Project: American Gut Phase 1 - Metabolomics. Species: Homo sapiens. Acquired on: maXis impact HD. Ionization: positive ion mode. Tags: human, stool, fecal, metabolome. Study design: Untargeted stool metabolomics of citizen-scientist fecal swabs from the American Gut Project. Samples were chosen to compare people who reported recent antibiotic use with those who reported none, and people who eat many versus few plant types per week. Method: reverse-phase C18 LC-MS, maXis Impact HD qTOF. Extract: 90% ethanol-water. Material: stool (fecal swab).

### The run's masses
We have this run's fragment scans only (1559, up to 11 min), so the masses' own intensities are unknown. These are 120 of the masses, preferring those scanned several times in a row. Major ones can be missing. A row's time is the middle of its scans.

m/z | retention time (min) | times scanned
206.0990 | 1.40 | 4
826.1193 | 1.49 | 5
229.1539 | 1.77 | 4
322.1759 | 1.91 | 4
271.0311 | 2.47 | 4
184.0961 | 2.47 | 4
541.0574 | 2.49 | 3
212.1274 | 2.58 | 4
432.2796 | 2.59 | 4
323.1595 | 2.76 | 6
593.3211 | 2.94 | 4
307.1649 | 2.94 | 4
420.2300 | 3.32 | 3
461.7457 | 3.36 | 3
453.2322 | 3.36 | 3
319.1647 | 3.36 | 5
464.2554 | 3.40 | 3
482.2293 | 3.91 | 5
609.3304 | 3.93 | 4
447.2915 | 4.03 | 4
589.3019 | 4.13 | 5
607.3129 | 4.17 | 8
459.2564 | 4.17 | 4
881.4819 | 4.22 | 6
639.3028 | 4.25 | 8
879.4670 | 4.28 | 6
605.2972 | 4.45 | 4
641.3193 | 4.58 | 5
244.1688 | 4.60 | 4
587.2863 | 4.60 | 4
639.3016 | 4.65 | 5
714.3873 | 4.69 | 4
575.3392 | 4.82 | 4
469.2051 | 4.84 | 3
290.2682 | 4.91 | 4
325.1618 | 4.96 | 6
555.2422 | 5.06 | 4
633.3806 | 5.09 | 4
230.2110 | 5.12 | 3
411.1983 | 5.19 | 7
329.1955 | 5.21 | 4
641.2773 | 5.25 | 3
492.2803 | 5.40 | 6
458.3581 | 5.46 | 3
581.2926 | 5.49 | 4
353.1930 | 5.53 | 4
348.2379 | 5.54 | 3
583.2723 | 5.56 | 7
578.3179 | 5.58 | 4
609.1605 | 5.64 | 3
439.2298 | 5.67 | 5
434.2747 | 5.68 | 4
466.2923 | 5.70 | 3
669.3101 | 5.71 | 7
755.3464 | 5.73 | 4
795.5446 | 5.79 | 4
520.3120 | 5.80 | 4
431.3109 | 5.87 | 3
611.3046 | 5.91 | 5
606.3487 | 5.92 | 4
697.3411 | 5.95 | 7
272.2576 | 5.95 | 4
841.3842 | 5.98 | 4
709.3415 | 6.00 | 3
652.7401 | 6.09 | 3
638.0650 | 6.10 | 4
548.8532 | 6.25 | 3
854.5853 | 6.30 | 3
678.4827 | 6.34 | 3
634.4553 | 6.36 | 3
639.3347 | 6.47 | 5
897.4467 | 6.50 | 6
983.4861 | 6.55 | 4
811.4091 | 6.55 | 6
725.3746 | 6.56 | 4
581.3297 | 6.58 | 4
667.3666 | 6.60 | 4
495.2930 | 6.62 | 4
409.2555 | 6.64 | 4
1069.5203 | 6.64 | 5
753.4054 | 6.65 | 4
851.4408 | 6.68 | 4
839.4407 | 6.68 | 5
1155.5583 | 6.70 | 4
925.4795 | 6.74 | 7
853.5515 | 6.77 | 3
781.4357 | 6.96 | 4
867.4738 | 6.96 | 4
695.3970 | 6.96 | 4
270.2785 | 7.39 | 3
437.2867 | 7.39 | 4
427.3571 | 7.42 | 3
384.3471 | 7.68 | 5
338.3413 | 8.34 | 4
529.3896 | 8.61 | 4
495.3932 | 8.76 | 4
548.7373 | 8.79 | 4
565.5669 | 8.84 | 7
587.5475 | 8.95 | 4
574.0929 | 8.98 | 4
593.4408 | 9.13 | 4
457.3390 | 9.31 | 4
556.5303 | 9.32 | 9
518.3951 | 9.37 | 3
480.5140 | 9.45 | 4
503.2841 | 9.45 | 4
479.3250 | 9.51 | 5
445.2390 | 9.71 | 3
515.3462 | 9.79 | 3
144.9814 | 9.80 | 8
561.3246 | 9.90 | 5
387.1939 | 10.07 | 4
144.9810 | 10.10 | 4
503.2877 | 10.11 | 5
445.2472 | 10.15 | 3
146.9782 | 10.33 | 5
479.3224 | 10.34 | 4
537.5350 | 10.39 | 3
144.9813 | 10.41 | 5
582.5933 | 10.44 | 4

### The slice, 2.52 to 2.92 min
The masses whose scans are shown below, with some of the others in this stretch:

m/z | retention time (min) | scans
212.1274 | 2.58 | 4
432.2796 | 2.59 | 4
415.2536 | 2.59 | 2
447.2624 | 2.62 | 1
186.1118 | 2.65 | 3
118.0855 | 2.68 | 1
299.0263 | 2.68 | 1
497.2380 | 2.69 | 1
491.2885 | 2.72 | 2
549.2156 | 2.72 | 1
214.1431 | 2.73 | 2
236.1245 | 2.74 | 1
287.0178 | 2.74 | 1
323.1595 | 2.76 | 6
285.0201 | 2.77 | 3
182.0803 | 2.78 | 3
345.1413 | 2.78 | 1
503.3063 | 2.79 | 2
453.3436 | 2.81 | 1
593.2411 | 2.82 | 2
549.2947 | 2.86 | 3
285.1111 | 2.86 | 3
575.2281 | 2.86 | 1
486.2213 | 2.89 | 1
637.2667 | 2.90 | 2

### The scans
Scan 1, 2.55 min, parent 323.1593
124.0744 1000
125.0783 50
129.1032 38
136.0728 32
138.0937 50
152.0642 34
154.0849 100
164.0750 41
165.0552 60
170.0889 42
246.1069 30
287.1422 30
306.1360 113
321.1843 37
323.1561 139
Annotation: Ion formula probably C16H23N2O5+. This scan alone may not settle the call.

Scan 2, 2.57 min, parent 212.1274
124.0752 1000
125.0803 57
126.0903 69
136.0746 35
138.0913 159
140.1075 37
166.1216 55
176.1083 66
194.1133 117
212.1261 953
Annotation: Tentative formulas, best first: C11H18NO3+ 0.93. If right, neutral C11H17NO3, [M+H]+. Assuming C11H18NO3+: peaks explained: 166.1216 C10H16NO+, 138.0913 C8H12NO+, 126.0903 C7H12NO+, 124.0752 C7H10NO+. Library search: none.

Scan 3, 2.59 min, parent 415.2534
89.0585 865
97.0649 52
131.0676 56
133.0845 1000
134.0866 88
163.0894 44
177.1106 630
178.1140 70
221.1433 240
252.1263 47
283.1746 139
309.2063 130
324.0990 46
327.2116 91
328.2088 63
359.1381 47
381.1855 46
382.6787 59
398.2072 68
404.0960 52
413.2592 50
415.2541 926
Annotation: Composition C18H39O10+; not identified further. This scan alone may not settle the call.

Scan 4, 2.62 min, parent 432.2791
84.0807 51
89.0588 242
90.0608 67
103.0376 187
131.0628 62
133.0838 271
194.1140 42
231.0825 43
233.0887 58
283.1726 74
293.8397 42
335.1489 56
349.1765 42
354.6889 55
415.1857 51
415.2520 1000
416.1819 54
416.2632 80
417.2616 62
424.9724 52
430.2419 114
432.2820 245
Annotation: Ion formula probably C18H42NO10+. Another ion of the same compound would help confirm this. Confidence 0.83.
Fragment ions: 432.2820 precursor | 415.2520 C18H39O10+ loss of NH3 | 89.0588 C4H9O2+

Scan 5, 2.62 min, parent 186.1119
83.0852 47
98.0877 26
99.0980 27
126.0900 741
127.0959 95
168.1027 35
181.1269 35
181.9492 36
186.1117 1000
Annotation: Composition C9H16NO3+; not identified further. This scan alone may not settle the call.

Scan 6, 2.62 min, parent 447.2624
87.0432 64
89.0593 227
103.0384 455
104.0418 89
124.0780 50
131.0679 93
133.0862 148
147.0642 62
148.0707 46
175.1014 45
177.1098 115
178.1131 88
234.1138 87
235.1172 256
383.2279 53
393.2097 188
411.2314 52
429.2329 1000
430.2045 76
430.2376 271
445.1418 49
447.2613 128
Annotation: By mass alone: 133.0862 C6H13O3+, 103.0384 C4H7O3+, 89.0593 C4H9O2+, 87.0432 C4H7O2+. No formula scored well. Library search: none.

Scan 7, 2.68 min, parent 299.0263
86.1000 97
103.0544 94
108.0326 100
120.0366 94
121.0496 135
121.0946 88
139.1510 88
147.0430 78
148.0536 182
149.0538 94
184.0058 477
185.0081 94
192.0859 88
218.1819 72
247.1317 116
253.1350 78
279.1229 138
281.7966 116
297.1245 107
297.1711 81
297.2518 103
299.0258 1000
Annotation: Ion formula probably C10H11N4O3S2+. This scan alone may not settle the call.

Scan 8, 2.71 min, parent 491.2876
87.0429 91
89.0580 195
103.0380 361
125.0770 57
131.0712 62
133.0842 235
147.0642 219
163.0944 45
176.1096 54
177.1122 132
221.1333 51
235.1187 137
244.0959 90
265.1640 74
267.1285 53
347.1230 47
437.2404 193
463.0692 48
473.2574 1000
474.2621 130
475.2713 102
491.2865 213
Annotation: By mass alone: 103.0380 C4H7O3+, 87.0429 C4H7O2+. Tentative formulas, best first: C22H43N4O6S+ 0.19. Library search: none.

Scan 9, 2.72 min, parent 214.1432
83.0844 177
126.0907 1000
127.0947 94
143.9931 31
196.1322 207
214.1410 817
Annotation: Mass differences fit H2O to 196.1322. Tentative formulas, best first: C11H20NO3+ 0.94. If right, neutral C11H19NO3, [M+H]+. Assuming C11H20NO3+: assigned ions: 196.1322 C11H18NO2+, 126.0907 C7H12NO+, 83.0844 C6H11+. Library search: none.

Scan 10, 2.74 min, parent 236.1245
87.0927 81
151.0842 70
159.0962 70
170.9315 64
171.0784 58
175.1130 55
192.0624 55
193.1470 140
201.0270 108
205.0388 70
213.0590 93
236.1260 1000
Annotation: Ion formula probably C11H19NNaO3+. Another ion of the same compound would help confirm this.

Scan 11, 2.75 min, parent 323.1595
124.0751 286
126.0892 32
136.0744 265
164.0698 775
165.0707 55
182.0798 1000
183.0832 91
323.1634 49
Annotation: Ion formula probably C16H23N2O5+. Confidence 0.51.
Fragment ions: 182.0798 C9H12NO3+ | 164.0698 C9H10NO2+ | 124.0751 C7H10NO+

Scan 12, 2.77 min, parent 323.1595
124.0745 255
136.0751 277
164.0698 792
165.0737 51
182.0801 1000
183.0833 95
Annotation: Ion formula probably C16H23N2O5+. Confidence 0.51.
Fragment ions: 182.0801 C9H12NO3+ | 164.0698 C9H10NO2+ | 136.0751 C8H10NO+ | 124.0745 C7H10NO+

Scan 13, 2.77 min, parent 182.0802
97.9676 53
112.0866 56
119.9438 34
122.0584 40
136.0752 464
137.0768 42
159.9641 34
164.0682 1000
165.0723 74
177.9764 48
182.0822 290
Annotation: Composition C9H12NO3+; not identified further. This scan alone may not settle the call.

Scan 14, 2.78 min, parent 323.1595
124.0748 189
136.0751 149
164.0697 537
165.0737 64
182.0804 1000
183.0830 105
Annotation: Ion formula probably C16H23N2O5+. Confidence 0.51.
Fragment ions: 182.0804 C9H12NO3+ | 164.0697 C9H10NO2+ | 136.0751 C8H10NO+ | 124.0748 C7H10NO+

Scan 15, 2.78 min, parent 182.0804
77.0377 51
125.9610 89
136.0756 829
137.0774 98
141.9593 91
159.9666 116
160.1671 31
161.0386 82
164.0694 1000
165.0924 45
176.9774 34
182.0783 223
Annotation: Ion C9H12NO3+, likely [M+H]+ of C9H11NO3; structure open. This scan alone may not settle the call. Confidence 0.81.
Fragment ions: 164.0694 C9H10NO2+ loss of H2O | 136.0756 C8H10NO+ loss of CH2O2 | 77.0377 C6H5+

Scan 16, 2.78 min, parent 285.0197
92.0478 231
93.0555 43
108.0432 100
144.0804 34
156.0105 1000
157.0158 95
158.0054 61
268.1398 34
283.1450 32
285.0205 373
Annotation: Tentatively Sulfaclozine, Nc1ccc(S(=O)(=O)Nc2cncc(Cl)n2)cc1 or a related isomer (C10H9ClN4O2S, [M+H]+). Confidence 0.60. Class: Benzene and substituted derivatives. This scan alone may not settle the call.
Fragment ions: 285.0205 precursor | 156.0105 C6H6NO2S+

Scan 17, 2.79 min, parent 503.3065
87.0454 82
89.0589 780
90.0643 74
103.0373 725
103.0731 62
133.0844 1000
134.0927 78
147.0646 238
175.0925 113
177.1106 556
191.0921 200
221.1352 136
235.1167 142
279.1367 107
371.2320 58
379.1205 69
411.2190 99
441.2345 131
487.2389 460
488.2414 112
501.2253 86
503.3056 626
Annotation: Composition C22H47O12+; not identified further. This scan alone may not settle the call.

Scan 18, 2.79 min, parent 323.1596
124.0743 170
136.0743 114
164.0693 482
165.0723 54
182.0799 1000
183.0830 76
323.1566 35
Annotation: Ion formula probably C16H23N2O5+. Confidence 0.51.
Fragment ions: 323.1566 precursor | 182.0799 C9H12NO3+ | 164.0693 C9H10NO2+

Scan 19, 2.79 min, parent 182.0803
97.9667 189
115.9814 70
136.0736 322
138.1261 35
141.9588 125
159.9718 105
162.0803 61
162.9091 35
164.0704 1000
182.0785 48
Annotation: Ion C9H12NO3+, likely [M+H]+ of C9H11NO3; structure open. This scan alone may not settle the call. Confidence 0.88.
Fragment ions: 164.0704 C9H10NO2+ loss of H2O

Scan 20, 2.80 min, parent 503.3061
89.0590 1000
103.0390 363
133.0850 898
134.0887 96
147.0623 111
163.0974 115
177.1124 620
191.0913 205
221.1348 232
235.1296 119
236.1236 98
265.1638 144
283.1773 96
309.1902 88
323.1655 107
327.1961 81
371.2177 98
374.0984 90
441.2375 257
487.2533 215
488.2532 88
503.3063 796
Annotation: [M+H]+ of C22H46O12, probably undecaethylene glycol, OCCOCCOCCOCCOCCOCCOCCOCCOCCOCCOCCO. Confidence 0.85. Class: Organooxygen compounds.
Ranked candidates for C22H46O12 [M+H]+: undecaethylene glycol, OCCOCCOCCOCCOCCOCCOCCOCCOCCOCCOCCO: 0.85 | other: 0.15
Fragment ions: 503.3063 precursor | 309.1902 C14H29O7+ | 265.1638 C12H25O6+ | 191.0913 C8H15O5+ | 177.1124 C8H17O4+ | 133.0850 C6H13O3+ | 103.0390 C4H7O3+ | 89.0590 C4H9O2+

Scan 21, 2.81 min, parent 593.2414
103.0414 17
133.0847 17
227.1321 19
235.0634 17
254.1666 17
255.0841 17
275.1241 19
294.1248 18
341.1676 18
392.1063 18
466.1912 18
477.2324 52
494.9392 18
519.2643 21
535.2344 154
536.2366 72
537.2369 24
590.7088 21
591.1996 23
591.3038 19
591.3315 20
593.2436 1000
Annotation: No formula scored well. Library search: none.

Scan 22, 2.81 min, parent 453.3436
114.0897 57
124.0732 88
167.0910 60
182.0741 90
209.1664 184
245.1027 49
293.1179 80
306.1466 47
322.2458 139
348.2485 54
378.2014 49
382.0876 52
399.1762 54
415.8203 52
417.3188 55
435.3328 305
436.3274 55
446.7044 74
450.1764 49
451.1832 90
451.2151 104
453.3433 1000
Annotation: Ion formula probably C24H45N4O4+. This scan alone may not settle the call.

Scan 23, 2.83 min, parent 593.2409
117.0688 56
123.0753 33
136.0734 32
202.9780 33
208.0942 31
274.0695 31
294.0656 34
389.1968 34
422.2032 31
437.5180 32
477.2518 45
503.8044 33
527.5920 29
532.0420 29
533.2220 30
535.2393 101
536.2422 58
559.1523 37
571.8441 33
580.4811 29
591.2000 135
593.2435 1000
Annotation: By mass alone: 117.0688 C9H9+. No formula scored well. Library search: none.

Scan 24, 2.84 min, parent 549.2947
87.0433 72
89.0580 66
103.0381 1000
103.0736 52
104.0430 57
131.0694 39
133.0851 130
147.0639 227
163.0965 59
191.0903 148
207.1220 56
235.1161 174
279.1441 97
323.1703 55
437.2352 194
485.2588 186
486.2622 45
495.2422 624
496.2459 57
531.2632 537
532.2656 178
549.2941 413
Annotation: By mass alone: 103.0381 C4H7O3+, 87.0433 C4H7O2+. No formula scored well. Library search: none.

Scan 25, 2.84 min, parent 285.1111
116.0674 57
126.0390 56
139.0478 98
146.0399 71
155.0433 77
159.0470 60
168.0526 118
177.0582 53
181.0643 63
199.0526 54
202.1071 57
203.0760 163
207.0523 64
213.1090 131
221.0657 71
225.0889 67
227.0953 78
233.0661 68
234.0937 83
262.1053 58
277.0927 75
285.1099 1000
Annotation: Mass differences fit C2H4O2 to 225.0889. No formula scored well. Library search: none.

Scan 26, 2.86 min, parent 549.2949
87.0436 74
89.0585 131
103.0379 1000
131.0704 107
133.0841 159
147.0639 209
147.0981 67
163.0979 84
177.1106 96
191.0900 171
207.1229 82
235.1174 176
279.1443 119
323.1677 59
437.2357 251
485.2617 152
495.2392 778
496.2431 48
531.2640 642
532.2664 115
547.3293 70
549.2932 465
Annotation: By mass alone: 131.0704 C6H11O3+, 103.0379 C4H7O3+, 89.0585 C4H9O2+, 87.0436 C4H7O2+. No formula scored well. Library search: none.

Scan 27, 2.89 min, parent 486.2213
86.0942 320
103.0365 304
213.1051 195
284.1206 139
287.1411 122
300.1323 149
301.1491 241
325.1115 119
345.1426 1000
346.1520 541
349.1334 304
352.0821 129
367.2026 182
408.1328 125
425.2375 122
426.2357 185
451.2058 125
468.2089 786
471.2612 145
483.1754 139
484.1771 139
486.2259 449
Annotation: Mass differences fit H2O to 468.2089. Tentative formulas, best first: C26H30F2N3O4+ 0.22; C26H33FN3O3S+ 0.11. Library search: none.

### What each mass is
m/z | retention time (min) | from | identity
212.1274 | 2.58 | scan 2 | no label
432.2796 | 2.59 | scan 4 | tentatively C18H42NO10+
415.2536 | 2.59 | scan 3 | probably C18H39O10+
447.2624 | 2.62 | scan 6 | no label
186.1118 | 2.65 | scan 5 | probably C9H16NO3+
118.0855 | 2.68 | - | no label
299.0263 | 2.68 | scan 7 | tentatively C10H11N4O3S2+
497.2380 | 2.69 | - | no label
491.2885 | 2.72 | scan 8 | no label
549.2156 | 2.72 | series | likely a PEG-type polymer or detergent, one of a series with steps of C2H4O
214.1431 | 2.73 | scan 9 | no label
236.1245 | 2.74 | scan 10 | tentatively C11H19NNaO3+
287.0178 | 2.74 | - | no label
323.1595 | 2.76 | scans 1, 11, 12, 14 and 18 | tentatively C16H23N2O5+
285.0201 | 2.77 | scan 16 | tentatively Sulfaclozine or an isomer, C10H9ClN4O2S [M+H]+, often an added standard
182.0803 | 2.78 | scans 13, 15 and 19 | probably C9H11NO3 [M+H]+
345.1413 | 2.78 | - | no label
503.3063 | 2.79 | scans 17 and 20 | likely undecaethylene glycol, C22H46O12 [M+H]+, usually a lab contaminant
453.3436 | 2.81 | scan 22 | tentatively C24H45N4O4+
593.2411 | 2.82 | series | likely a PEG-type polymer or detergent, one of a series with steps of C2H4O
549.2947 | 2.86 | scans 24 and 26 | no label
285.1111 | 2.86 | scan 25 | no label
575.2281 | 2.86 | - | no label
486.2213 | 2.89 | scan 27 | no label
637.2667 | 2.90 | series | likely a PEG-type polymer or detergent, one of a series with steps of C2H4O